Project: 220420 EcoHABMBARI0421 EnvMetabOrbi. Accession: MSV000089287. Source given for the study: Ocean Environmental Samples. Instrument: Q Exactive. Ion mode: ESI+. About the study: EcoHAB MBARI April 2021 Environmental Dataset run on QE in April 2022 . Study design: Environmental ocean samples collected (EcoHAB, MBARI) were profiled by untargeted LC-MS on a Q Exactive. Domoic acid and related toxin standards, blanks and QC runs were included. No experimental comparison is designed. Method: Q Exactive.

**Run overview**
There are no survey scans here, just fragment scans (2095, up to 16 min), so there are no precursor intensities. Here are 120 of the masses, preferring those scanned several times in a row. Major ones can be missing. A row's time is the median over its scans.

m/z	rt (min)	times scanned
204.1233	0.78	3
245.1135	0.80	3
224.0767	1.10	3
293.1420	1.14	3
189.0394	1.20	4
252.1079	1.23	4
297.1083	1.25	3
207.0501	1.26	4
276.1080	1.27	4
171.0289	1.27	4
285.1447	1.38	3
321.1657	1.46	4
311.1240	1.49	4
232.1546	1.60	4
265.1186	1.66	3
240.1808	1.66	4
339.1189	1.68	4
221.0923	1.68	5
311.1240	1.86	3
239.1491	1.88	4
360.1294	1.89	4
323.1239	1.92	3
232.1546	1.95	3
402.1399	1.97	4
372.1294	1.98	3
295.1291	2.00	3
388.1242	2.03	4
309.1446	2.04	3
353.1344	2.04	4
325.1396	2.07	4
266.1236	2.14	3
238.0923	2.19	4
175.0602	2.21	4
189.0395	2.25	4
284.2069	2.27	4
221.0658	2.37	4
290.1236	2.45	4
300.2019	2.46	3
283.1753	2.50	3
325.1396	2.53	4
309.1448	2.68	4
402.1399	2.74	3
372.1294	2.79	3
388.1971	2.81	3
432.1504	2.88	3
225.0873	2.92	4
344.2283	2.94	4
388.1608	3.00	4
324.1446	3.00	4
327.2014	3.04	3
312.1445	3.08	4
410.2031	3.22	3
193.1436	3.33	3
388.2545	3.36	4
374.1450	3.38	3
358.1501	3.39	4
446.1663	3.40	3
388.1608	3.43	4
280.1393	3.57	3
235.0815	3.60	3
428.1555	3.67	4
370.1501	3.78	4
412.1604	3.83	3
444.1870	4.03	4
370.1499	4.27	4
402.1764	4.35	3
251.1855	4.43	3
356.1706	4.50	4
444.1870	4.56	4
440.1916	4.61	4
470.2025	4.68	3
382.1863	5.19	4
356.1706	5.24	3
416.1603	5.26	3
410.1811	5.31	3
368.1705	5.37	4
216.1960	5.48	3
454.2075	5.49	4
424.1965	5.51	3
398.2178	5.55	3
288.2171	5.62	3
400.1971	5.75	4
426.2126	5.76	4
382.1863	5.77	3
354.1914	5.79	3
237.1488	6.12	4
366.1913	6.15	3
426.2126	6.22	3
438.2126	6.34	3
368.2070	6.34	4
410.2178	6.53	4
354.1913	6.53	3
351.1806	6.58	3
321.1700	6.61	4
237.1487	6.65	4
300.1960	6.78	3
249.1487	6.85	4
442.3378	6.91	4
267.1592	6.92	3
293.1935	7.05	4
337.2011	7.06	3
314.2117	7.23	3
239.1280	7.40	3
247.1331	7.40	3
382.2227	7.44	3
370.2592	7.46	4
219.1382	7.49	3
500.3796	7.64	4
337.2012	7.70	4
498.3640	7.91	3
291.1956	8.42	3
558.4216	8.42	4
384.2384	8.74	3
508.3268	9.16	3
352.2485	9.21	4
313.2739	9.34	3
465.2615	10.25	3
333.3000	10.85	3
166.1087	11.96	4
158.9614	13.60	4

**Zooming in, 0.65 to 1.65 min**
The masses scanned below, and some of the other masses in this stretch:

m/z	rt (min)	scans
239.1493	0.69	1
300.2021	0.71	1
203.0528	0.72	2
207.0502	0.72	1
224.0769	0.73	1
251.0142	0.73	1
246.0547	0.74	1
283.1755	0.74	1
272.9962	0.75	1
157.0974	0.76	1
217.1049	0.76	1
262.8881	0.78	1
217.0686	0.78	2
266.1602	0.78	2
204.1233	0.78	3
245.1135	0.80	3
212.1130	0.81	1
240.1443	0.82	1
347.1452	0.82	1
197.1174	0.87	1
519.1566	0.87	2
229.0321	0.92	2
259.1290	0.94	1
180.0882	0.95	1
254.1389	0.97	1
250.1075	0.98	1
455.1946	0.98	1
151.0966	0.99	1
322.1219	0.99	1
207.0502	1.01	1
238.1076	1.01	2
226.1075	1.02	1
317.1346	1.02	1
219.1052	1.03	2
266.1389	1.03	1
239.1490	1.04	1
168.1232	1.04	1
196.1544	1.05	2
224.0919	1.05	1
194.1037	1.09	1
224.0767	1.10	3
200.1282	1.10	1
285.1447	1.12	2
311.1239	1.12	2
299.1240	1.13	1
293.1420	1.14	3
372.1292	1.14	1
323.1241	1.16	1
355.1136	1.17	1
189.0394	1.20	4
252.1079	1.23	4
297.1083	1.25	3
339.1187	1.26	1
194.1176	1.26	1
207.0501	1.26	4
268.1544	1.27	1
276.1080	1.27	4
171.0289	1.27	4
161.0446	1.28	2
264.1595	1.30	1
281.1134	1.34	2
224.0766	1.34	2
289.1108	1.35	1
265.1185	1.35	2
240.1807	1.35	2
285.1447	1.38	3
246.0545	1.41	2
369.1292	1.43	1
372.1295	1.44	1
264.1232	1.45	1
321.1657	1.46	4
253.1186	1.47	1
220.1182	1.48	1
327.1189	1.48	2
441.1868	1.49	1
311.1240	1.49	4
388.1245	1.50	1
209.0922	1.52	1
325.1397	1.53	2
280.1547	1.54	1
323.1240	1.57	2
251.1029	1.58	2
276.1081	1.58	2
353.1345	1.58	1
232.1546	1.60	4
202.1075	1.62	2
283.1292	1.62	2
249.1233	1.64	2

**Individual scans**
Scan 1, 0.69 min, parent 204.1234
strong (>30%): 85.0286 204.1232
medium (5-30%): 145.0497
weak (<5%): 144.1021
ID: Ion formula C9H18NO4+; adduct and structure open. (p = 1.00)

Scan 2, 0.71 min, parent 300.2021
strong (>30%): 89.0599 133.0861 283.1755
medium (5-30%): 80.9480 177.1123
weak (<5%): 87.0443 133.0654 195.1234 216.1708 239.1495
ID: Hexaethylene glycol, OCCOCCOCCOCCOCCOCCO; C12H26O7, [M+NH4]+. No standard was run. (p = 0.94).
Ranked candidates for C12H26O7 [M+NH4]+: Hexaethylene glycol, OCCOCCOCCOCCOCCOCCO, p=0.94; not listed, p=0.06

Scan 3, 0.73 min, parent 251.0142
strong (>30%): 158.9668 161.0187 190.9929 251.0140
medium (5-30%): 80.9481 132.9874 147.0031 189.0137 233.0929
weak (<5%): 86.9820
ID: Probably not a sample metabolite as such: calcium adduct ion, CaC6H13NO5S+. (p = 0.61)

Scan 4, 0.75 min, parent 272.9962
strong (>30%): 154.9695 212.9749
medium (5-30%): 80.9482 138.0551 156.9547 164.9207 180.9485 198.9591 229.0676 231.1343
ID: Precursor loses C2H4O2 to 212.9749.

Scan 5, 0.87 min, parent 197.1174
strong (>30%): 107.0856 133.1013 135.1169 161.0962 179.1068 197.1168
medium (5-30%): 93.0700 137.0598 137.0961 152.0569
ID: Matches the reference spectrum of Loliolide. Formula C11H16O3, ion [M+H]+, structure O1C(=O)C=C2C(C)(C)CC(O)CC12C.

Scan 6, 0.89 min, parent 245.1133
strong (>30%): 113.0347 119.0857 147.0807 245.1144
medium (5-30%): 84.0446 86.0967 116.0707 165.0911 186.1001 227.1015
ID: [M+H]+ of C10H16N2O5; best candidate, uncertain: Palythine, COC1=C(N)CC(O)(CO)CC1=NCC(=O)O. A better scan would help confirm this. (p = 0.66).
Ranked candidates for C10H16N2O5 [M+H]+: Palythine, COC1=C(N)CC(O)(CO)CC1=NCC(=O)O, p=0.66; 5,6-dihydrothymidine, CC1CN(C2CC(O)C(CO)O2)C(=O)N=C1O, p=0.04; not listed, p=0.30

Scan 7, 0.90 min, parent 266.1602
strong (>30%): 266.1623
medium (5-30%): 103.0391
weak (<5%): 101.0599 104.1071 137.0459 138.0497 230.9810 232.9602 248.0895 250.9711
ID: Precursor loses C6H10O5 to 104.1071. Fragments with one fitting formula: 137.0459 C5H5N4O+, 104.1071 C5H14NO+, 103.0391 C4H7O3+, 101.0599 C5H9O2+. Often a marker: 104.1071 (choline); isomers are possible.

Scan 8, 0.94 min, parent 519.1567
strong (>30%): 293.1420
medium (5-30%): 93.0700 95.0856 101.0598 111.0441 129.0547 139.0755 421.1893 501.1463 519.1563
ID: Formula candidates: C26H28N2NaO6S+ 0.66; C31H23N2O6+ 0.26. Top candidate: [M+Na]+ of C26H28N2O6S. Precursor loses H2O to 501.1463. Fragments with one fitting formula: 139.0755 C8H11O2+, 129.0547 C6H9O3+, 111.0441 C6H7O2+, 95.0856 C7H11+, 93.0700 C7H9+.

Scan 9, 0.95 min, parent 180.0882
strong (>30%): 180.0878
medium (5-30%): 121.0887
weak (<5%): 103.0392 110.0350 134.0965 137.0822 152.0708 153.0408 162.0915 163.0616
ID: Ion C7H10N5O+, likely [M+H]+ of C7H9N5O; structure open.

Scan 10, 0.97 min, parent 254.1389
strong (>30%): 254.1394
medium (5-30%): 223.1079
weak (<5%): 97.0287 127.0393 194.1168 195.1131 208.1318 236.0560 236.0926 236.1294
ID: Ion formula C13H20NO4+; adduct and structure open. Another ion of the same compound would help confirm this.

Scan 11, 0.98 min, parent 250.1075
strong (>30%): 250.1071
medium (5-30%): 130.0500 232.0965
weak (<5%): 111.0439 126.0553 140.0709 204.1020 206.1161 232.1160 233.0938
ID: Ion formula C13H16NO4+; adduct and structure open. (p = 0.99)

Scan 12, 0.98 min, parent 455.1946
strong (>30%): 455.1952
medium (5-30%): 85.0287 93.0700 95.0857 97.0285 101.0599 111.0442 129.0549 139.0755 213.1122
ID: Formula candidates: C19H35O10S+ 0.14. Fragments with one fitting formula: 139.0755 C8H11O2+, 129.0549 C6H9O3+, 111.0442 C6H7O2+, 101.0599 C5H9O2+, 93.0700 C7H9+.

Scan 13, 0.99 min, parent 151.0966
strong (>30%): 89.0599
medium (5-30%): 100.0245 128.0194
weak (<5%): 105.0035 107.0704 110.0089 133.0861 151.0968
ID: Likely Triethylene glycol, OCCOCCOCCO (C6H14O4, [M+H]+). (p = 0.80).
Ranked candidates for C6H14O4 [M+H]+: Triethylene glycol, OCCOCCOCCO, p=0.80; not listed, p=0.20

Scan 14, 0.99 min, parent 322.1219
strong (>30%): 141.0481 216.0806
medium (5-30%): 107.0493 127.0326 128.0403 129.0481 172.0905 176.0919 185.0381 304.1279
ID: Formula candidates: C15H20N3O3S+ 0.58. Top candidate: [M+H]+ of C15H19N3O3S. Fragments with one fitting formula: 107.0493 C7H7O+.

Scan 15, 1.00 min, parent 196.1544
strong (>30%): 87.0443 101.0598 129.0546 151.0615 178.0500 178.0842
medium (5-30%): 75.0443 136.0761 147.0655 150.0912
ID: Ion formula probably C8H22NO4+.

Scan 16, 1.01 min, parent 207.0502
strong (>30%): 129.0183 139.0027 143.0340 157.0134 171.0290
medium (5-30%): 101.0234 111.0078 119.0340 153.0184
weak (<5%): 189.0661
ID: Ion C7H11O7+, likely [M+H]+ of C7H10O7; structure open. (p = 0.99). Likely class: Carboxylic acids and derivatives.
Ranked candidates for C7H10O7 [M+H]+: 2-hydroxy-2-(2-methoxy-2-oxoethyl)butanedioic acid, COC(=O)CC(O)(CC(=O)O)C(=O)O, p=0.34; 3-Hydroxy-3-(methoxycarbonyl)pentanedioic acid, COC(=O)C(O)(CC(=O)O)CC(=O)O, p=0.07; not listed, p=0.59

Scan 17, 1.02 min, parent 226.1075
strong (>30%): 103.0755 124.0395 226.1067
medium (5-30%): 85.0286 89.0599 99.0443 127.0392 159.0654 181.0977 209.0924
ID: Fragments with one fitting formula: 159.0654 C7H11O4+, 127.0392 C6H7O3+, 124.0395 C6H6NO2+, 103.0755 C5H11O2+, 89.0599 C4H9O2+. Often a marker: 89.0599 (polyethylene glycol unit); isomers are possible.

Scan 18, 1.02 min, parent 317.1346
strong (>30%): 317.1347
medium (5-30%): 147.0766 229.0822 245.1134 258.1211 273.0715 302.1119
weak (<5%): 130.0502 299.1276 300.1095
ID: Ion C13H21N2O7+, likely [M+H]+ of C13H20N2O7; structure open. (p = 0.90).
Ranked candidates for C13H20N2O7 [M+H]+: COC1=C(NCC(=O)O)CC(O)(CO)CC1=NC=C(O)CO (in silico), p=0.06; COC1=C(NCC(=O)O)CC(O)(CO)CC1=NC(C)C(=O)O (in silico), p=0.05; not listed, p=0.89

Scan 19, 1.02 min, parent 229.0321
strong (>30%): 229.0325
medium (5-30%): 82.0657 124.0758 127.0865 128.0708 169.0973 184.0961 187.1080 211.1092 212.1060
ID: Not annotated.

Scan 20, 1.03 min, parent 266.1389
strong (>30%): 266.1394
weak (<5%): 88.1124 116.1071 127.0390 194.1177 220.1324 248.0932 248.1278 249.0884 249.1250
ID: Assigned product ions: 248.1278 C14H18NO3+, 194.1177 C11H16NO2+, 127.0390 C6H7O3+, 116.1071 C6H14NO+, 88.1124 C5H14N+. Ion formula C14H20NO4+; adduct and structure open. (p = 0.98)

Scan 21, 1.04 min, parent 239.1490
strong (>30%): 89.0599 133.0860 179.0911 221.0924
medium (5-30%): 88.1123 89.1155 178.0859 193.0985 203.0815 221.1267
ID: Fragments with one fitting formula: 133.0860 C6H13O3+, 89.0599 C4H9O2+, 88.1123 C5H14N+. Often a marker: 133.0860 (polyethylene glycol unit), 89.0599 (polyethylene glycol unit); isomers are possible.

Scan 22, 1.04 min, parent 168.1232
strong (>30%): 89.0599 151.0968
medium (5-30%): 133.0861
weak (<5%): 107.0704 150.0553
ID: Elutes with scan 13, and together they fit one molecule, C6H14O4, as [M+H]+ there and [M+NH4]+ here. Fragment formulas: 151.0968 C6H15O4+, 133.0861 C6H13O3+, 107.0704 C4H11O3+, 89.0599 C4H9O2+. Likely Triethylene glycol, OCCOCCOCCO (C6H14O4, [M+NH4]+). (p = 0.81). Likely class: Organooxygen compounds.
Ranked candidates for C6H14O4 [M+NH4]+: Triethylene glycol, OCCOCCOCCO, p=0.81; not listed, p=0.19

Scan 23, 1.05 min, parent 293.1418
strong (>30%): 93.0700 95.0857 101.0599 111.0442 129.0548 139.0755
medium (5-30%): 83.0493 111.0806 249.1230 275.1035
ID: Fragments with one fitting formula: 129.0548 C6H9O3+, 101.0599 C5H9O2+, 95.0857 C7H11+, 93.0700 C7H9+, 83.0493 C5H7O+.

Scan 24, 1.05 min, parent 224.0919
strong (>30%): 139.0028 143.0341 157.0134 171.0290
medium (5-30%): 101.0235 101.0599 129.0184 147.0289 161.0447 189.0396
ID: Ion formula C11H14NO4+; adduct and structure open. (p = 0.91)

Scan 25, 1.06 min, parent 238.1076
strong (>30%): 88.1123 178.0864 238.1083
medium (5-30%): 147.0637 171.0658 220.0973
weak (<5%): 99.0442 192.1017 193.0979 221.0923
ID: Ion formula C12H16NO4+; adduct and structure open.

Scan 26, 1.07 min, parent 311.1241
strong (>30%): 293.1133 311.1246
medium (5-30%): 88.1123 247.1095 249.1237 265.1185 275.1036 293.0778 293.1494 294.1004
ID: Ion C14H19N2O6+, likely [M+H]+ of C14H18N2O6; structure open. (p = 0.87)

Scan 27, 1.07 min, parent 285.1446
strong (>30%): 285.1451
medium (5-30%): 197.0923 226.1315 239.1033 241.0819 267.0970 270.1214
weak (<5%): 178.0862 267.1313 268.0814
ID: [M+H]+ of C13H20N2O5; a weak lead is Palythene, CC=CNC1=C(OC)C(=NCC(=O)O)CC(O)(CO)C1 or something close to it. (p = 0.52).
Ranked candidates for C13H20N2O5 [M+H]+: Palythene, CC=CNC1=C(OC)C(=NCC(=O)O)CC(O)(CO)C1, p=0.28; not listed, p=0.72

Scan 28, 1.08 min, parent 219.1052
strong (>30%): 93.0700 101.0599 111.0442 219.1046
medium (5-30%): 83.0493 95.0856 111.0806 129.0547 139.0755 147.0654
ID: Ion formula probably C10H19O3S+. This spectrum alone may not be enough to confirm it. (p = 0.73)

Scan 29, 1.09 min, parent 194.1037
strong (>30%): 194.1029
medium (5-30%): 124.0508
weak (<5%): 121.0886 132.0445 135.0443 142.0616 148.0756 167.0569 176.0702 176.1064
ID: Fragments with one fitting formula: 148.0756 C9H10NO+, 124.0508 C5H6N3O+.

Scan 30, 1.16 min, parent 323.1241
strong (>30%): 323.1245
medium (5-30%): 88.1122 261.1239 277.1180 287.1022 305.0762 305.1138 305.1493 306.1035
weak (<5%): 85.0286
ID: Assigned ions: 305.1138 C15H17N2O5+, 88.1122 C5H14N+. Ion formula probably C15H19N2O6+. (p = 0.81)

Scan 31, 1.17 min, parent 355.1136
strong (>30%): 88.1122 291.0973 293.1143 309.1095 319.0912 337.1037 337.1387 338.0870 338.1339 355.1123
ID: Ion C15H19N2O8+, likely [M+H]+ of C15H18N2O8; structure open. (p = 0.84)

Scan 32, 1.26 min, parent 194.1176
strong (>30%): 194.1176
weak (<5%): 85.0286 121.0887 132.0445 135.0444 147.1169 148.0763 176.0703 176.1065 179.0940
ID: Ion C11H16NO2+, likely [M+H]+ of C11H15NO2; structure open. (p = 0.82)

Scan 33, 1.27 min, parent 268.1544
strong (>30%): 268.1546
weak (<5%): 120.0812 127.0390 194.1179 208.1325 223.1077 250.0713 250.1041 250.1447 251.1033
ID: Fragment formulas: 208.1325 C12H18NO2+, 120.0812 C8H10N+. Ion formula probably C14H22NO4+. (p = 0.85)

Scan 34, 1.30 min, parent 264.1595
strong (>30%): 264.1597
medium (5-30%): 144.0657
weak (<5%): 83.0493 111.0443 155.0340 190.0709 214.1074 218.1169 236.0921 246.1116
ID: Ion formula C15H22NO3+; adduct and structure open. (p = 0.95)

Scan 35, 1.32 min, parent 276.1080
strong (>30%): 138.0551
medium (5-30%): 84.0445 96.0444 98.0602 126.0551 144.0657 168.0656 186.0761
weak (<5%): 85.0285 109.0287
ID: Ion formula C11H18NO7+; adduct and structure open. (p = 1.00)

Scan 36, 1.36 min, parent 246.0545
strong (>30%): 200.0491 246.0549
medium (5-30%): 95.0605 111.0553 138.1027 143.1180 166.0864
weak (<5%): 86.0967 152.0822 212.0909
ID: Assigned ions: 200.0491 C7H10N3O2S+, 138.1027 C7H12N3+, 95.0605 C5H7N2+. Ion formula probably C8H12N3O4S+. (p = 0.89)

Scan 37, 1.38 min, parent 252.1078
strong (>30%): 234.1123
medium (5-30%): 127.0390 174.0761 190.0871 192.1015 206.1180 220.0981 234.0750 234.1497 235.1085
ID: Ion formula probably C9H18NO7+. This spectrum alone may not be enough to confirm it.

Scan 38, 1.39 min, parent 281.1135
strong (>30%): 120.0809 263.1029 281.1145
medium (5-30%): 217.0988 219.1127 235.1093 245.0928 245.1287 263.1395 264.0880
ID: Fragments: 263.1029 C13H15N2O4+, 120.0809 C8H10N+. Ion C13H17N2O5+, likely [M+H]+ of C13H16N2O5; structure open. (p = 0.86)

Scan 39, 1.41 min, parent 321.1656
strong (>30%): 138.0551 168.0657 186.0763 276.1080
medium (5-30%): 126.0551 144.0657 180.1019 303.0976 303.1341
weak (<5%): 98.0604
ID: Ion formula C13H25N2O7+; adduct and structure open. (p = 1.00)

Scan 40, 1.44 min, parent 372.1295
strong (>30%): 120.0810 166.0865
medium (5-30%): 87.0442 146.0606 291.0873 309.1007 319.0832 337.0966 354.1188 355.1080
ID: Ion C16H22NO9+, likely [M+H]+ of C16H21NO9; structure open. (p = 0.93)

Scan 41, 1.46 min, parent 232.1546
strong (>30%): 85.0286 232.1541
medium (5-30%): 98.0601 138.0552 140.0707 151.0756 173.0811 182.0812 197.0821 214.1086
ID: acylcarnitine; CAR 4:0; C11H21NO4; [M+H]+.

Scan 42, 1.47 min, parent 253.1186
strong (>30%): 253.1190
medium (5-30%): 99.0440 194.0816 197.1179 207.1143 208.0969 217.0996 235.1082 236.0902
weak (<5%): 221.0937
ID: Fragment formulas: 235.1082 C12H15N2O3+, 194.0816 C10H12NO3+, 99.0440 C5H7O2+. Ion formula C12H17N2O4+; adduct and structure open. (p = 0.99)

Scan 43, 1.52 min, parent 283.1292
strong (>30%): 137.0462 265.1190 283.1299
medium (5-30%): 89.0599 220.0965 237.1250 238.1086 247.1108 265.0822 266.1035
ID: Ion formula probably C13H19N2O5+. (p = 0.59)

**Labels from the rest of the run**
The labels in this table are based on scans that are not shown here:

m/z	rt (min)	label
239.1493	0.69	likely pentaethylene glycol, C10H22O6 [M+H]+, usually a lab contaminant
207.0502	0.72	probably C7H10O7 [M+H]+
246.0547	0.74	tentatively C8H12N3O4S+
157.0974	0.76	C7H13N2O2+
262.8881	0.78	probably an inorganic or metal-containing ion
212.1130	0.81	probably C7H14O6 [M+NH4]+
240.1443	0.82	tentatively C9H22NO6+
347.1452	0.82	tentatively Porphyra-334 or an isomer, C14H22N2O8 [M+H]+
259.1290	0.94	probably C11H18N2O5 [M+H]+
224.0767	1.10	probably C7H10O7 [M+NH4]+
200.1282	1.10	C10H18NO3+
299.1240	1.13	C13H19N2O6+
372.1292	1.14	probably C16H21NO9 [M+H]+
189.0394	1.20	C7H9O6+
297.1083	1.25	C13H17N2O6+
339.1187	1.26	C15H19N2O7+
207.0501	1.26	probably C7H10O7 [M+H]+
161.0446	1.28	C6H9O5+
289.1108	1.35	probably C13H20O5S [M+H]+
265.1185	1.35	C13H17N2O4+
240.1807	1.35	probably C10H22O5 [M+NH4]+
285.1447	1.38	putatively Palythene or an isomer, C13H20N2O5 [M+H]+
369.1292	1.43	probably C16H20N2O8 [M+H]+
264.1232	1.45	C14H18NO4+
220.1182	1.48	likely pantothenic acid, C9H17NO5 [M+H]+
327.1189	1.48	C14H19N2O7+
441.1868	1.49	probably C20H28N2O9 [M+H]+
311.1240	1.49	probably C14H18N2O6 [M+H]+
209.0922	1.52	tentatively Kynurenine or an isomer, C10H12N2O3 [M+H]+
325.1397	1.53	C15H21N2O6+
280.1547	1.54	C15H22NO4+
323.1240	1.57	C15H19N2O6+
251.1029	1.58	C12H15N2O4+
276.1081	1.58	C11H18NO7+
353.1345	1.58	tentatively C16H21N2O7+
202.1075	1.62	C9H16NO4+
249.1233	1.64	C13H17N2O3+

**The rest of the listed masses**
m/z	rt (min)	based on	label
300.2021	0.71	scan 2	Hexaethylene glycol, C12H26O7 [M+NH4]+, usually a lab contaminant
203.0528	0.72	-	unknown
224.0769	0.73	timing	probably [M+NH4]+ of the molecule that gives 207.0502 (C7H10O7)
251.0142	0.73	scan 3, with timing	probably [M+2Na-H]+ of the molecule that gives 207.0502 (C7H10O7)
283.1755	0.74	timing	probably [M+H]+ of the molecule that gives 300.2021 (Hexaethylene glycol), usually a lab contaminant
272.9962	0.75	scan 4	unknown
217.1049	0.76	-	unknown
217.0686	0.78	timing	probably [M+Na]+ of the molecule that gives 212.1130 (C7H14O6)
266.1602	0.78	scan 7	unknown
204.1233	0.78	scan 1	C9H18NO4+
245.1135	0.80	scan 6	tentatively Palythine, C10H16N2O5 [M+H]+
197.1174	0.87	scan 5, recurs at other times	putatively Loliolide, C11H16O3 [M+H]+ (perhaps background, or a peak's tail)
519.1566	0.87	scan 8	unknown
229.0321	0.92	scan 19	unknown
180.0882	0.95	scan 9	probably C7H9N5O [M+H]+
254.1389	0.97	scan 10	probably C13H20NO4+
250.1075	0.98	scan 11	C13H16NO4+
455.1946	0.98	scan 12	unknown
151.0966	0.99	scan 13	likely Triethylene glycol, C6H14O4 [M+H]+, usually a lab contaminant
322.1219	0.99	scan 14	unknown
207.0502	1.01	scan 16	probably C7H10O7 [M+H]+
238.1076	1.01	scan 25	probably C12H16NO4+
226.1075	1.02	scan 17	unknown
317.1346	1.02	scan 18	probably C13H20N2O7 [M+H]+
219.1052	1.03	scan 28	tentatively C10H19O3S+
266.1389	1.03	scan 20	C14H20NO4+
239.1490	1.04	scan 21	unknown
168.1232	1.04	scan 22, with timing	probably [M+NH4]+ of the molecule that gives 151.0966 (likely Triethylene glycol), usually a lab contaminant
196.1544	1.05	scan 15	tentatively C8H22NO4+
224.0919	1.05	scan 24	C11H14NO4+
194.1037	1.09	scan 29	unknown
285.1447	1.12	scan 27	tentatively Palythene or an isomer, C13H20N2O5 [M+H]+
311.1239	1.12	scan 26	probably C14H18N2O6 [M+H]+
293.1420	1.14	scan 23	unknown
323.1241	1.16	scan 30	tentatively C15H19N2O6+
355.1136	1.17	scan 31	probably C15H18N2O8 [M+H]+
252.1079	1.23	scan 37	tentatively C9H18NO7+
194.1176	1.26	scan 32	probably C11H15NO2 [M+H]+
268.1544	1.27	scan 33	tentatively C14H22NO4+
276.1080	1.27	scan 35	C11H18NO7+
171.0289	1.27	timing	probably [M+H-2H2O]+ of the molecule that gives 207.0501 (C7H10O7)
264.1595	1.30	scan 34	C15H22NO3+
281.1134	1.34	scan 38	probably C13H16N2O5 [M+H]+
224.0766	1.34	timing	probably [M+NH4]+ of the molecule that gives 207.0501 (C7H10O7)
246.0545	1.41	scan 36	tentatively C8H12N3O4S+
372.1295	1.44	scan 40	probably C16H21NO9 [M+H]+
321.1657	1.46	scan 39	C13H25N2O7+
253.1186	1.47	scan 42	C12H17N2O4+
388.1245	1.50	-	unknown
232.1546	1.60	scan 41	CAR 4:0, C11H21NO4 [M+H]+
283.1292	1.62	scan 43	tentatively C13H19N2O5+

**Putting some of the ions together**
- At 0.71 min, 2 masses probably come from one molecule, Hexaethylene glycol (C12H26O7), usually a lab contaminant: 300.2021 [M+NH4]+ and 283.1755 [M+H]+.
- At 0.72 min, 3 masses probably come from one molecule, C7H10O7: 207.0502 [M+H]+, 224.0769 [M+NH4]+ and 251.0142 [M+2Na-H]+.
- At 0.81 min, 2 masses probably come from one molecule, C7H14O6: 212.1130 [M+NH4]+ and 217.0686 [M+Na]+.
- At 0.99 min, 2 masses probably come from one molecule, likely Triethylene glycol (C6H14O4), usually a lab contaminant: 151.0966 [M+H]+ and 168.1232 [M+NH4]+.
- At 1.26 min, 3 masses probably come from one molecule, C7H10O7: 207.0501 [M+H]+, 224.0766 [M+NH4]+ and 171.0289 [M+H-2H2O]+.